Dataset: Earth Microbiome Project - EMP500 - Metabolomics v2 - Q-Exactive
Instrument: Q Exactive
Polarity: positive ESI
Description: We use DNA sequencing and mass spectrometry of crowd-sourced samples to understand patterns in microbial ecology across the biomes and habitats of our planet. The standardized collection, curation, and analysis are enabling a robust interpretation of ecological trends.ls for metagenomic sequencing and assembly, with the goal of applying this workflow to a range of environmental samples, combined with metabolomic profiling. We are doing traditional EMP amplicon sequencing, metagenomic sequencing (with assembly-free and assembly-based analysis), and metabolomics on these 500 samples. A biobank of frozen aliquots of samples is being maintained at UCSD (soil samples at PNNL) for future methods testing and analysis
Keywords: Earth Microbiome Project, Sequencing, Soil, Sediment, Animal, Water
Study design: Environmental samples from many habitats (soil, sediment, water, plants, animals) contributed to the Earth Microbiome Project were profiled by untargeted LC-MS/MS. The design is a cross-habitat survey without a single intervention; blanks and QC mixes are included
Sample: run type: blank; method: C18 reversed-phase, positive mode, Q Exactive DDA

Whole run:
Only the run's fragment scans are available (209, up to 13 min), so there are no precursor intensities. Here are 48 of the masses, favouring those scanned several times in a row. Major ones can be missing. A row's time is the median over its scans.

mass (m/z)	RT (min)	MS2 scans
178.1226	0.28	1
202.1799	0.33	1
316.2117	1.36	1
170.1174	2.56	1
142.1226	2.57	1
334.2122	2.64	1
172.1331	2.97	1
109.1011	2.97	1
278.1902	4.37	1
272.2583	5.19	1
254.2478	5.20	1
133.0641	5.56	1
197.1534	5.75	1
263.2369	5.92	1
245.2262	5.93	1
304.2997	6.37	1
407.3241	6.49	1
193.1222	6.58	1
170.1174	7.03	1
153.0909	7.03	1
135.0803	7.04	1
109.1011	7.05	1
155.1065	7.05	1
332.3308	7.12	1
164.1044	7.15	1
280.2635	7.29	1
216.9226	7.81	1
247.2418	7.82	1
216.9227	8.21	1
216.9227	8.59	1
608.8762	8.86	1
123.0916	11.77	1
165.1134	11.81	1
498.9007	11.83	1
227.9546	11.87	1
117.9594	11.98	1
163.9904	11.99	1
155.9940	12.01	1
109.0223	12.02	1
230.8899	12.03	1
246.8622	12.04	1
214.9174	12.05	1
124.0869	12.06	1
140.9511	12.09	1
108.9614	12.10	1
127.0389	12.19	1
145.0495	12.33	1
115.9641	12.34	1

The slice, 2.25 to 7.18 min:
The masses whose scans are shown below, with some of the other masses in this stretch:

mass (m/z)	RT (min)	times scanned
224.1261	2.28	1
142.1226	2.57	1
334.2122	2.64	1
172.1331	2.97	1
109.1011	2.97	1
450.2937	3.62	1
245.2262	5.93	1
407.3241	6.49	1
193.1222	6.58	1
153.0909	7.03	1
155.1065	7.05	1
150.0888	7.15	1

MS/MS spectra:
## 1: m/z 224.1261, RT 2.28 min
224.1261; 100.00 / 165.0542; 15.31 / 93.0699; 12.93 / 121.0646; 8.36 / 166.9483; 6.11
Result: Ion formula probably C10H19NNaO3+. Another ion of the same compound would help confirm this.

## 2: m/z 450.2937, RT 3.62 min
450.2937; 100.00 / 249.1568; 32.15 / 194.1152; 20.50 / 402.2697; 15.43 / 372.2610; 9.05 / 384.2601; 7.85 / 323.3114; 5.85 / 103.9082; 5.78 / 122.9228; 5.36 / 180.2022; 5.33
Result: Ion formula probably C22H41N3NaO5+. (p = 0.70).
Peaks: 194.1152 C9H17NNaO2+; 249.1568 C12H22N2NaO2+; 372.2610 C20H35N3NaO2+ loss of C2H6O3; 450.2937 C22H41N3NaO5+ precursor

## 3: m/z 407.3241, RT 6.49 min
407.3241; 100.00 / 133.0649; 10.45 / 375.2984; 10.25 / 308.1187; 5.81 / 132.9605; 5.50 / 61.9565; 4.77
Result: Ion formula probably C22H44N2NaO3+. (p = 0.50).
Peaks: 133.0649 C9H9O+; 375.2984 C21H40N2NaO2+ loss of CH4O; 407.3241 C22H44N2NaO3+ precursor

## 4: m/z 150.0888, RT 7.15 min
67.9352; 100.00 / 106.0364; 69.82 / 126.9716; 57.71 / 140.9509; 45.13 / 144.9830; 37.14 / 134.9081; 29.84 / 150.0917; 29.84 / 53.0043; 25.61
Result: Ion formula probably C7H13NNaO+. Another ion of the same compound would help confirm this.

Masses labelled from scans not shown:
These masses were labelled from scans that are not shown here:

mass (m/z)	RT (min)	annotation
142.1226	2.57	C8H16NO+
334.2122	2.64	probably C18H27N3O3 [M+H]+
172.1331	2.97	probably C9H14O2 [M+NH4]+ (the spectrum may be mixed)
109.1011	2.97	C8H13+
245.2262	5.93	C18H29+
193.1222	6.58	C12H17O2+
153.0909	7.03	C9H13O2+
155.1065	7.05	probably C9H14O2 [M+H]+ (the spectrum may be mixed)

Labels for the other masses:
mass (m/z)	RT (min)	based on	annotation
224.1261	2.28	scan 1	tentatively C10H19NNaO3+
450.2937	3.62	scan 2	tentatively C22H41N3NaO5+
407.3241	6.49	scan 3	tentatively C22H44N2NaO3+
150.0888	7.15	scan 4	tentatively C7H13NNaO+